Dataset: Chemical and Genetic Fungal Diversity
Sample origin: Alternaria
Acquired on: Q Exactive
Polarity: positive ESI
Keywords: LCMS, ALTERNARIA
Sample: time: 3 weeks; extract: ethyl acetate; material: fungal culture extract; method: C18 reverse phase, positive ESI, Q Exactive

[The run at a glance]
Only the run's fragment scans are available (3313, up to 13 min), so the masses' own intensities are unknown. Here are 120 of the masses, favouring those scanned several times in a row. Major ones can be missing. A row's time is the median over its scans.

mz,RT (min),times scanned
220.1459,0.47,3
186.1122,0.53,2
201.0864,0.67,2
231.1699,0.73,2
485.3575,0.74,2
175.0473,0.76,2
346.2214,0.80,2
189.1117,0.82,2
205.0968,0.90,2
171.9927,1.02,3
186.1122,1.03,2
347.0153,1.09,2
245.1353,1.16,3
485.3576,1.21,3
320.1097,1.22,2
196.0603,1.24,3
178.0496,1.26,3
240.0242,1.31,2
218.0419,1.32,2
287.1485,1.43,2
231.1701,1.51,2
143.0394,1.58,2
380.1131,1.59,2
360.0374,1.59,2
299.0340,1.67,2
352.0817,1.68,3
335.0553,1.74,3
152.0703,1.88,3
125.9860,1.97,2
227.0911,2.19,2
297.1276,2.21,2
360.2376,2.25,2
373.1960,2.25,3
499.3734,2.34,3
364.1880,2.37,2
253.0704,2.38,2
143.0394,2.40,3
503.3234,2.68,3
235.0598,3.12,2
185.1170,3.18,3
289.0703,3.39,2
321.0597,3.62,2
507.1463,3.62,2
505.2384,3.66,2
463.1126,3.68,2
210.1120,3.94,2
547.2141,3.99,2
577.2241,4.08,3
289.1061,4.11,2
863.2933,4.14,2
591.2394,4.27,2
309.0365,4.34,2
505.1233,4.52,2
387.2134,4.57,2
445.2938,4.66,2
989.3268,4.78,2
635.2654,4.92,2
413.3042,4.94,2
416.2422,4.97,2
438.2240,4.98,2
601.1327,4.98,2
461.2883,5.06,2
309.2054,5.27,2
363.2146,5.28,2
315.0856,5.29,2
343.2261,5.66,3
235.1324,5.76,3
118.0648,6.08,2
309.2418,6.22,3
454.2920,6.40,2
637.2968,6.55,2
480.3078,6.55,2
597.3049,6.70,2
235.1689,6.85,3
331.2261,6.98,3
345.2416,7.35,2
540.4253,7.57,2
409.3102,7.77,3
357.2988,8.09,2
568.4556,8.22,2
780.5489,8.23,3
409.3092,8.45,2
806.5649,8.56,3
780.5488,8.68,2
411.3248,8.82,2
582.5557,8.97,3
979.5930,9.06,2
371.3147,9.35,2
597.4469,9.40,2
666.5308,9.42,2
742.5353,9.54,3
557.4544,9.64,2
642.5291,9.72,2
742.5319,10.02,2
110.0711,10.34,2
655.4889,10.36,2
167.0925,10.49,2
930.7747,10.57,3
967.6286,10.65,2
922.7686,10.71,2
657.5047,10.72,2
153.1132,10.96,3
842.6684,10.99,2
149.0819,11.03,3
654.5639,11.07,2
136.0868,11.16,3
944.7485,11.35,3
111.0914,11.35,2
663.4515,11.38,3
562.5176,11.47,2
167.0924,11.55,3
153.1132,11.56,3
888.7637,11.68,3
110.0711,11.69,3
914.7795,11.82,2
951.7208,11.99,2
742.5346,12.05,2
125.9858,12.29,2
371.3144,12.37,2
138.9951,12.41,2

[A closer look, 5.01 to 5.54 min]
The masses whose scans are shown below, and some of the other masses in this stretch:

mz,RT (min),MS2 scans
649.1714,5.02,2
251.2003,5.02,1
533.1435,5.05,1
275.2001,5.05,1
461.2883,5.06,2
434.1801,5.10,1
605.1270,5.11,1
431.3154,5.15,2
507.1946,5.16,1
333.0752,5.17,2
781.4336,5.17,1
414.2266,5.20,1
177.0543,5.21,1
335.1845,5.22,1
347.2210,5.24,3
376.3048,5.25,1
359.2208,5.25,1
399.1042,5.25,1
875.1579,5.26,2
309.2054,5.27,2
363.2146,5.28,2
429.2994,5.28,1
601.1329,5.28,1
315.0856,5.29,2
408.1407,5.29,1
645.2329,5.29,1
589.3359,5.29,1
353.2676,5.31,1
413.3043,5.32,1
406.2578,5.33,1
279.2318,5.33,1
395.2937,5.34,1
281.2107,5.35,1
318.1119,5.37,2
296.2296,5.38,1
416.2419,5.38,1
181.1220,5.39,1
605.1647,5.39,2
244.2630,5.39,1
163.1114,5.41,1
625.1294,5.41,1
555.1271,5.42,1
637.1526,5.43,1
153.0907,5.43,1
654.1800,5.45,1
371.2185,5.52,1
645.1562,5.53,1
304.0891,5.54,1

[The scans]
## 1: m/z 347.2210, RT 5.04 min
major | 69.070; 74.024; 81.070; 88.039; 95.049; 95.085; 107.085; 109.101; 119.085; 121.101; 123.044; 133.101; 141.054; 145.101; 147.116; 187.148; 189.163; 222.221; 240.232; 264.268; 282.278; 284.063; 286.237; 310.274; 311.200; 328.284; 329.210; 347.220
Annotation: The ion is C21H31O4+.
Peak assignments: 347.220 = C21H31O4+ precursor; 329.210 = C21H29O3+ (loss of H2O); 311.200 = C21H27O2+ (loss of 2 H2O); 189.163 = C14H21+; 187.148 = C14H19+; 147.116 = C11H15+; 145.101 = C11H13+; 141.054 = C7H9O3+; 133.101 = C10H13+; 123.044 = C7H7O2+; 119.085 = C9H11+; 109.101 = C8H13+; 107.085 = C8H11+; 95.085 = C7H11+; 95.049 = C6H7O+; 81.070 = C6H9+; 69.070 = C5H9+
Structure candidates for C21H32O5 [M+H-H2O]+, most likely first: Tetrahydrocortisone, CC12CCC(O)CC1CCC1C2C(=O)CC2(C)C1CCC2(O)C(=O)CO, p=0.11; none of these, p=0.89

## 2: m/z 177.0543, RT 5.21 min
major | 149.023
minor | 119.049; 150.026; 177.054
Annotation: The ion is C10H9O3+. May be an in-source fragment.
Peak assignments: 177.054 = C10H9O3+ precursor; 149.023 = C8H5O3+ (loss of C2H4); 119.049 = C8H7O+ (loss of C2H2O2)

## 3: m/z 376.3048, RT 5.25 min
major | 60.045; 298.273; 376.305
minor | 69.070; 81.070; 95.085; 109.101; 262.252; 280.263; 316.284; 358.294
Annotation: C20H42NO5+; most likely C20H41NO5 as [M+H]+. No structure assigned.
Peak assignments: 376.305 = C20H42NO5+ precursor; 358.294 = C20H40NO4+ (loss of H2O); 316.284 = C18H38NO3+ (loss of C2H4O2); 298.273 = C18H36NO2+ (loss of C2H6O3); 280.263 = C18H34NO+; 262.252 = C18H32N+; 109.101 = C8H13+; 95.085 = C7H11+; 81.070 = C6H9+; 69.070 = C5H9+; 60.045 = C2H6NO+

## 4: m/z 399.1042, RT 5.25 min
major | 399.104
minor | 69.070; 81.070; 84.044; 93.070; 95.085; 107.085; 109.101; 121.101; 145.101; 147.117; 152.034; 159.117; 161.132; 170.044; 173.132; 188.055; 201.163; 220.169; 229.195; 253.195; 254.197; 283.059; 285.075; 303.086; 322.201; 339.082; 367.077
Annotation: C19H20NaO8+; most likely C19H20O8 as [M+Na]+. No structure assigned.
Peak assignments: 399.104 = C19H20NaO8+ precursor; 367.077 = C18H16NaO7+ (loss of CH4O); 303.086 = C16H15O6+ (loss of C3H5NaO2); 285.075 = C16H13O5+; 283.059 = C16H11O5+; 173.132 = C13H17+; 161.132 = C12H17+; 159.117 = C12H15+; 147.117 = C11H15+; 145.101 = C11H13+; 109.101 = C8H13+; 107.085 = C8H11+; 95.085 = C7H11+; 93.070 = C7H9+; 81.070 = C6H9+; 69.070 = C5H9+
Structure candidates for C19H20O8 [M+Na]+, most likely first: Betaethrin A, COC(=O)c1c(O)cc(C)cc1Oc1c(O)cc(OC)cc1COC(C)=O, p=0.26; none of these, p=0.74

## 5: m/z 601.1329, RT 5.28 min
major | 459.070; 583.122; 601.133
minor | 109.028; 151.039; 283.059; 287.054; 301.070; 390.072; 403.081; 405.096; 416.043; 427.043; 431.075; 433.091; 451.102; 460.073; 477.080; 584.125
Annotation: C32H25O12+; most likely C32H24O12 as [M+H]+. No structure assigned.
Peak assignments: 601.133 = C32H25O12+ precursor; 583.122 = C32H23O11+ (loss of H2O); 477.080 = C25H17O10+; 459.070 = C25H15O9+; 451.102 = C24H19O9+; 433.091 = C24H17O8+; 431.075 = C24H15O8+; 405.096 = C23H17O7+; 403.081 = C23H15O7+; 301.070 = C16H13O6+; 287.054 = C15H11O6+; 283.059 = C16H11O5+; 151.039 = C8H7O3+; 109.028 = C6H5O2+

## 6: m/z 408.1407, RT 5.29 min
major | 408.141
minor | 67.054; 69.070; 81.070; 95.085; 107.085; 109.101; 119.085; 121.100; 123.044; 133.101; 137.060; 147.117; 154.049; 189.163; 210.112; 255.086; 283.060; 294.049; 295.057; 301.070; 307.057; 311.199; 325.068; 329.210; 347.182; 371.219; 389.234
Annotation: Fragments with one fitting formula: 154.049 C7H8NO3+, 147.117 C11H15+, 137.060 C8H9O2+, 133.101 C10H13+, 123.044 C7H7O2+, 119.085 C9H11+, 109.101 C8H13+, 107.085 C8H11+, 95.085 C7H11+, 81.070 C6H9+, 69.070 C5H9+, 67.054 C5H7+. Candidate ion formulas, none certain: C21H23NNaO6+ 0.49. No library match.

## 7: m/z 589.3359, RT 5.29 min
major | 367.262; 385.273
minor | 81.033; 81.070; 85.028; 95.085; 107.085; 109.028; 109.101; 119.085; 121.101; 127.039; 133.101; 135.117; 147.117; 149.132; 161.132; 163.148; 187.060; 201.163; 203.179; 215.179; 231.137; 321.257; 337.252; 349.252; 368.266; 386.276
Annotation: C33H49O9+; most likely C33H48O9 as [M+H]+. No structure assigned.
Peak assignments: 385.273 = C25H37O3+; 367.262 = C25H35O2+; 349.252 = C25H33O+; 337.252 = C24H33O+; 321.257 = C24H33+; 231.137 = C15H19O2+; 215.179 = C16H23+; 203.179 = C15H23+; 201.163 = C15H21+; 187.060 = C8H11O5+; 163.148 = C12H19+; 161.132 = C12H17+; 149.132 = C11H17+; 147.117 = C11H15+; 135.117 = C10H15+; 133.101 = C10H13+; 127.039 = C6H7O3+; 119.085 = C9H11+; 109.101 = C8H13+; 109.028 = C6H5O2+; 107.085 = C8H11+; 95.085 = C7H11+; 85.028 = C4H5O2+; 81.070 = C6H9+; 81.033 = C5H5O+

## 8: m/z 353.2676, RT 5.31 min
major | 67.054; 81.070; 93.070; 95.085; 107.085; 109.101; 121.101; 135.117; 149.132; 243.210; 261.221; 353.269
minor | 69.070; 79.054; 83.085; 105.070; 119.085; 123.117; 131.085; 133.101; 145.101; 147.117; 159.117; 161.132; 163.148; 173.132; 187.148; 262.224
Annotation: Lipid MG 18:3 (C21H36O4, [M+H]+); chains and positions are not fixed.
Peak assignments: 353.269 = C21H37O4+ precursor; 261.221 = C18H29O+ (loss of C3H8O3); 243.210 = C18H27+; 187.148 = C14H19+; 173.132 = C13H17+; 163.148 = C12H19+; 161.132 = C12H17+; 159.117 = C12H15+; 149.132 = C11H17+; 147.117 = C11H15+; 145.101 = C11H13+; 135.117 = C10H15+; 133.101 = C10H13+; 131.085 = C10H11+; 123.117 = C9H15+; 119.085 = C9H11+; 109.101 = C8H13+; 107.085 = C8H11+; 105.070 = C8H9+; 95.085 = C7H11+; 93.070 = C7H9+; 83.085 = C6H11+; 81.070 = C6H9+; 79.054 = C6H7+; 69.070 = C5H9+; 67.054 = C5H7+

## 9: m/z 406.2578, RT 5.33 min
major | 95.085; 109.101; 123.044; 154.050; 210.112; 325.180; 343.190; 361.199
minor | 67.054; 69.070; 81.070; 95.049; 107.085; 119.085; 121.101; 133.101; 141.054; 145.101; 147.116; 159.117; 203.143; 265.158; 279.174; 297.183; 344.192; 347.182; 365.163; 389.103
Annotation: The ion is C23H36NO5+. Class: Prenol lipids.
Peak assignments: 361.199 = C21H29O5+ (loss of C2H7N); 343.190 = C21H27O4+; 325.180 = C21H25O3+; 279.174 = C20H23O+; 210.112 = C11H16NO3+; 203.143 = C14H19O+; 159.117 = C12H15+; 154.050 = C7H8NO3+; 147.116 = C11H15+; 145.101 = C11H13+; 141.054 = C7H9O3+; 133.101 = C10H13+; 123.044 = C7H7O2+; 119.085 = C9H11+; 109.101 = C8H13+; 107.085 = C8H11+; 95.085 = C7H11+; 95.049 = C6H7O+; 81.070 = C6H9+; 69.070 = C5H9+; 67.054 = C5H7+

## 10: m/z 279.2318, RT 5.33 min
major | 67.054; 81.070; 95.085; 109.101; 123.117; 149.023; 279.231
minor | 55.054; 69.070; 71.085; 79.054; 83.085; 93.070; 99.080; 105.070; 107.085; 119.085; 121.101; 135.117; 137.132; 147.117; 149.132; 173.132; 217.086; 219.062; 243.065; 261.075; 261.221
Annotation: The ion is C18H31O2+.
Peak assignments: 279.231 = C18H31O2+ precursor; 261.221 = C18H29O+ (loss of H2O); 149.132 = C11H17+; 147.117 = C11H15+; 137.132 = C10H17+; 135.117 = C10H15+; 123.117 = C9H15+; 119.085 = C9H11+; 109.101 = C8H13+; 107.085 = C8H11+; 105.070 = C8H9+; 99.080 = C6H11O+; 95.085 = C7H11+; 93.070 = C7H9+; 83.085 = C6H11+; 81.070 = C6H9+; 79.054 = C6H7+; 71.085 = C5H11+; 69.070 = C5H9+; 67.054 = C5H7+; 55.054 = C4H7+

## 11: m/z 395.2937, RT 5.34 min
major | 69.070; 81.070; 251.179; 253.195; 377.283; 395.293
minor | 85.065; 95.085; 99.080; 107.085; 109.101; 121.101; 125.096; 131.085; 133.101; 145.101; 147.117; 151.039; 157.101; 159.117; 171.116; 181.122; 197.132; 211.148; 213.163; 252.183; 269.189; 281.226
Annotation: The ion is C27H39O2+.
Peak assignments: 395.293 = C27H39O2+ precursor; 377.283 = C27H37O+ (loss of H2O); 281.226 = C21H29+; 269.189 = C19H25O+; 253.195 = C19H25+; 251.179 = C19H23+; 213.163 = C16H21+; 211.148 = C16H19+; 197.132 = C15H17+; 181.122 = C11H17O2+; 171.116 = C13H15+; 159.117 = C12H15+; 157.101 = C12H13+; 147.117 = C11H15+; 145.101 = C11H13+; 133.101 = C10H13+; 131.085 = C10H11+; 125.096 = C8H13O+; 109.101 = C8H13+; 107.085 = C8H11+; 99.080 = C6H11O+; 95.085 = C7H11+; 85.065 = C5H9O+; 81.070 = C6H9+; 69.070 = C5H9+

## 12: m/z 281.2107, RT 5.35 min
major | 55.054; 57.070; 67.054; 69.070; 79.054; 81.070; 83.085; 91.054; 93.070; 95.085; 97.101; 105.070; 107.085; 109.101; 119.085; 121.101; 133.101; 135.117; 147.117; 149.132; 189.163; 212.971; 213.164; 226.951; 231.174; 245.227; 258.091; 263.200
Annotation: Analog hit: FA 18:2;O | [M+H-H2O]+ | delta +1.9793 | +O -CH2. That gives C17H29O3+. The formula is firmer than the structure.
Peak assignments: 263.200 = C17H27O2+ (loss of H2O); 149.132 = C11H17+; 147.117 = C11H15+; 135.117 = C10H15+; 133.101 = C10H13+; 119.085 = C9H11+; 109.101 = C8H13+; 107.085 = C8H11+; 105.070 = C8H9+; 97.101 = C7H13+; 95.085 = C7H11+; 93.070 = C7H9+; 91.054 = C7H7+; 83.085 = C6H11+; 81.070 = C6H9+; 79.054 = C6H7+; 69.070 = C5H9+; 67.054 = C5H7+; 57.070 = C4H9+; 55.054 = C4H7+

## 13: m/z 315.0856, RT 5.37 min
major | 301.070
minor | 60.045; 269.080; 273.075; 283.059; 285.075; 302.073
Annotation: C17H15O6+; most likely C17H14O6 as [M+H]+. No structure assigned.
Peak assignments: 301.070 = C16H13O6+ (loss of CH2); 285.075 = C16H13O5+ (loss of CH2O); 283.059 = C16H11O5+ (loss of CH4O); 273.075 = C15H13O5+ (loss of C2H2O); 269.080 = C16H13O4+ (loss of CH2O2)
Structure candidates for C17H14O6 [M+H]+, most likely first: COC(=O)c1c(O)ccc2oc3cc(C)c(C)c(O)c3c(=O)c12, p=0.05; COC(=O)c1c(O)cc2cc3c(c(O)c2c1C)C(=O)CC(O)=C3, p=0.04; Muroxanthenone B, COC(=O)c1c(O)ccc2oc3cc(C)cc(OC)c3c(=O)c12, p=0.04; none of these, p=0.87

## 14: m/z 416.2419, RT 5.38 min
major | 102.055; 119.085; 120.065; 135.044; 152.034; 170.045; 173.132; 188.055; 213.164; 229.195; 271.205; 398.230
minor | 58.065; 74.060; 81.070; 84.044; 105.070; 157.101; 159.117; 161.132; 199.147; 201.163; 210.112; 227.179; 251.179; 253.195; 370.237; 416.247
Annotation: The ion is C24H34NO5+.
Peak assignments: 416.247 = C24H34NO5+ precursor; 370.237 = C23H32NO3+ (loss of CH2O2); 271.205 = C19H27O+; 253.195 = C19H25+; 251.179 = C19H23+; 229.195 = C17H25+; 227.179 = C17H23+; 213.164 = C16H21+; 210.112 = C11H16NO3+; 201.163 = C15H21+; 199.147 = C15H19+; 188.055 = C7H10NO5+; 173.132 = C13H17+; 170.045 = C7H8NO4+; 161.132 = C12H17+; 159.117 = C12H15+; 157.101 = C12H13+; 152.034 = C7H6NO3+; 135.044 = C8H7O2+; 120.065 = C4H10NO3+; 119.085 = C9H11+; 105.070 = C8H9+; 102.055 = C4H8NO2+; 84.044 = C4H6NO+; 81.070 = C6H9+; 74.060 = C3H8NO+; 58.065 = C3H8N+

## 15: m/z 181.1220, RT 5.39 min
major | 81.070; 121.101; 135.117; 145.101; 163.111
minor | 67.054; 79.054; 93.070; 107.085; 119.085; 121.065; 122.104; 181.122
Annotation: C11H17O2+; most likely C11H16O2 as [M+H]+. No structure assigned.
Peak assignments: 181.122 = C11H17O2+ precursor; 163.111 = C11H15O+ (loss of H2O); 145.101 = C11H13+ (loss of 2 H2O); 135.117 = C10H15+ (loss of CH2O2); 121.065 = C8H9O+ (loss of C3H8O); 119.085 = C9H11+ (loss of C2H6O2); 107.085 = C8H11+ (loss of C3H6O2); 93.070 = C7H9+ (loss of C4H8O2); 81.070 = C6H9+; 79.054 = C6H7+; 67.054 = C5H7+

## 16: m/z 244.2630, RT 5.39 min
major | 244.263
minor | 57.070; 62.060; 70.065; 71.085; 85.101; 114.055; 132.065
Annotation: The ion is C15H34NO+.
Peak assignments: 244.263 = C15H34NO+ precursor; 85.101 = C6H13+; 71.085 = C5H11+; 70.065 = C4H8N+; 62.060 = C2H8NO+; 57.070 = C4H9+

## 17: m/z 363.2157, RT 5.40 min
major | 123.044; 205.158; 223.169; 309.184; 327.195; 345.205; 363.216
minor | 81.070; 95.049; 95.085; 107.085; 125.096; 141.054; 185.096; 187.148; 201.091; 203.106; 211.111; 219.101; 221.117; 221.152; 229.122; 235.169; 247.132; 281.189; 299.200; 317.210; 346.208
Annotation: C21H31O5+; most likely C21H30O5 as [M+H]+. No structure assigned. Class: Prenol lipids.
Peak assignments: 363.216 = C21H31O5+ precursor; 345.205 = C21H29O4+ (loss of H2O); 327.195 = C21H27O3+ (loss of 2 H2O); 317.210 = C20H29O3+ (loss of CH2O2); 309.184 = C21H25O2+ (loss of 3 H2O); 299.200 = C20H27O2+ (loss of CH2O2 + H2O); 281.189 = C20H25O+; 247.132 = C15H19O3+; 235.169 = C15H23O2+; 229.122 = C15H17O2+; 223.169 = C14H23O2+; 221.117 = C13H17O3+; 219.101 = C13H15O3+; 205.158 = C14H21O+; 203.106 = C13H15O2+; 201.091 = C13H13O2+; 187.148 = C14H19+; 185.096 = C13H13O+; 141.054 = C7H9O3+; 125.096 = C8H13O+; 123.044 = C7H7O2+; 107.085 = C8H11+; 95.085 = C7H11+; 95.049 = C6H7O+; 81.070 = C6H9+
Structure candidates for C21H30O5 [M+H]+, most likely first: Tricycloalternarene K, CC(CCCC(C)C1=CCC2(C)OC3=C(CC12)C(=O)CCC3O)C(=O)O, p=0.08; CC(CCCC(C)C1=CCC2(C)OC3=C(CC12)C(=O)C(O)CC3)C(=O)O, p=0.04; CC(C=O)=CCCC(C)C1=CCC(C)(O)C1CC1=C(O)CCC(O)C1=O, p=0.03; none of these, p=0.85

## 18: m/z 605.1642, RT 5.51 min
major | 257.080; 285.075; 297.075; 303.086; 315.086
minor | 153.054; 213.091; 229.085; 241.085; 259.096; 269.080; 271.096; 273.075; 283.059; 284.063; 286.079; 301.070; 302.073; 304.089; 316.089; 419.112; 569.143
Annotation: The ion is C32H29O12+.
Peak assignments: 569.143 = C32H25O10+ (loss of 2 H2O); 419.112 = C24H19O7+; 315.086 = C17H15O6+; 303.086 = C16H15O6+; 301.070 = C16H13O6+; 297.075 = C17H13O5+; 285.075 = C16H13O5+; 283.059 = C16H11O5+; 273.075 = C15H13O5+; 271.096 = C16H15O4+; 269.080 = C16H13O4+; 259.096 = C15H15O4+; 257.080 = C15H13O4+; 241.085 = C15H13O3+; 229.085 = C14H13O3+; 213.091 = C14H13O2+; 153.054 = C8H9O3+

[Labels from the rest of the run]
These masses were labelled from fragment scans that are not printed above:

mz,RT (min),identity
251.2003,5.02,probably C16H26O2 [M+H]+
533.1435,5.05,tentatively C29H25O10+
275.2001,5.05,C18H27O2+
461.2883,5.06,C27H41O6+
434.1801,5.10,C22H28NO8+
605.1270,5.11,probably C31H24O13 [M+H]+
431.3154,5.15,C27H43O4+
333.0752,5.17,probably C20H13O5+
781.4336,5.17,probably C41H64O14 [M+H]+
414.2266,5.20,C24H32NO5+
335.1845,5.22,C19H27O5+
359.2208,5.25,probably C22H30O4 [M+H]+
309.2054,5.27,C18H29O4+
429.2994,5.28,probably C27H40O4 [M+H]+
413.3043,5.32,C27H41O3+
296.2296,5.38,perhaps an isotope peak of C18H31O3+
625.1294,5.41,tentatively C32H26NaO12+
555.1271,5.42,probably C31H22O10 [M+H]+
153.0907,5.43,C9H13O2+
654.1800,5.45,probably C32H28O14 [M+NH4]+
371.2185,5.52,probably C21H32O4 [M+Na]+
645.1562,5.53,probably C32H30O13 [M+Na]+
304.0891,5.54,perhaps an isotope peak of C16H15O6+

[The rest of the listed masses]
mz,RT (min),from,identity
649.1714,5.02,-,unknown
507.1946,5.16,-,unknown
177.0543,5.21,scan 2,C10H9O3+
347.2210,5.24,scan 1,C21H31O4+
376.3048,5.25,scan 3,probably C20H41NO5 [M+H]+
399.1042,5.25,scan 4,probably C19H20O8 [M+Na]+
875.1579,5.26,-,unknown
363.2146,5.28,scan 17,probably C21H30O5 [M+H]+
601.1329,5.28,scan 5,probably C32H24O12 [M+H]+
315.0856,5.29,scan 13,probably C17H14O6 [M+H]+
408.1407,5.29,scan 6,unknown
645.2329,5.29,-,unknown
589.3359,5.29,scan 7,probably C33H48O9 [M+H]+
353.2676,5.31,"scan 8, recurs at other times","MG 18:3, C21H36O4 [M+H]+ (perhaps background, or a peak's tail)"
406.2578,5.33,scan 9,C23H36NO5+
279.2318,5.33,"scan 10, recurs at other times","C18H31O2+ (perhaps background, or a peak's tail)"
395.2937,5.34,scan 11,C27H39O2+
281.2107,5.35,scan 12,C17H29O3+
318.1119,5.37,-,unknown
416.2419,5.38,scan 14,C24H34NO5+
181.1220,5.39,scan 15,probably C11H16O2 [M+H]+
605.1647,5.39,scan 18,C32H29O12+
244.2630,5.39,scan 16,C15H34NO+
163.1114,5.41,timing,probably [M+H-H2O]+ of the molecule that gives 181.1220 (C11H16O2)
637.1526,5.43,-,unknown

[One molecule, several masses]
- At 5.39 min, 2 masses probably come from one molecule, C11H16O2: 181.1220 [M+H]+ and 163.1114 [M+H-H2O]+.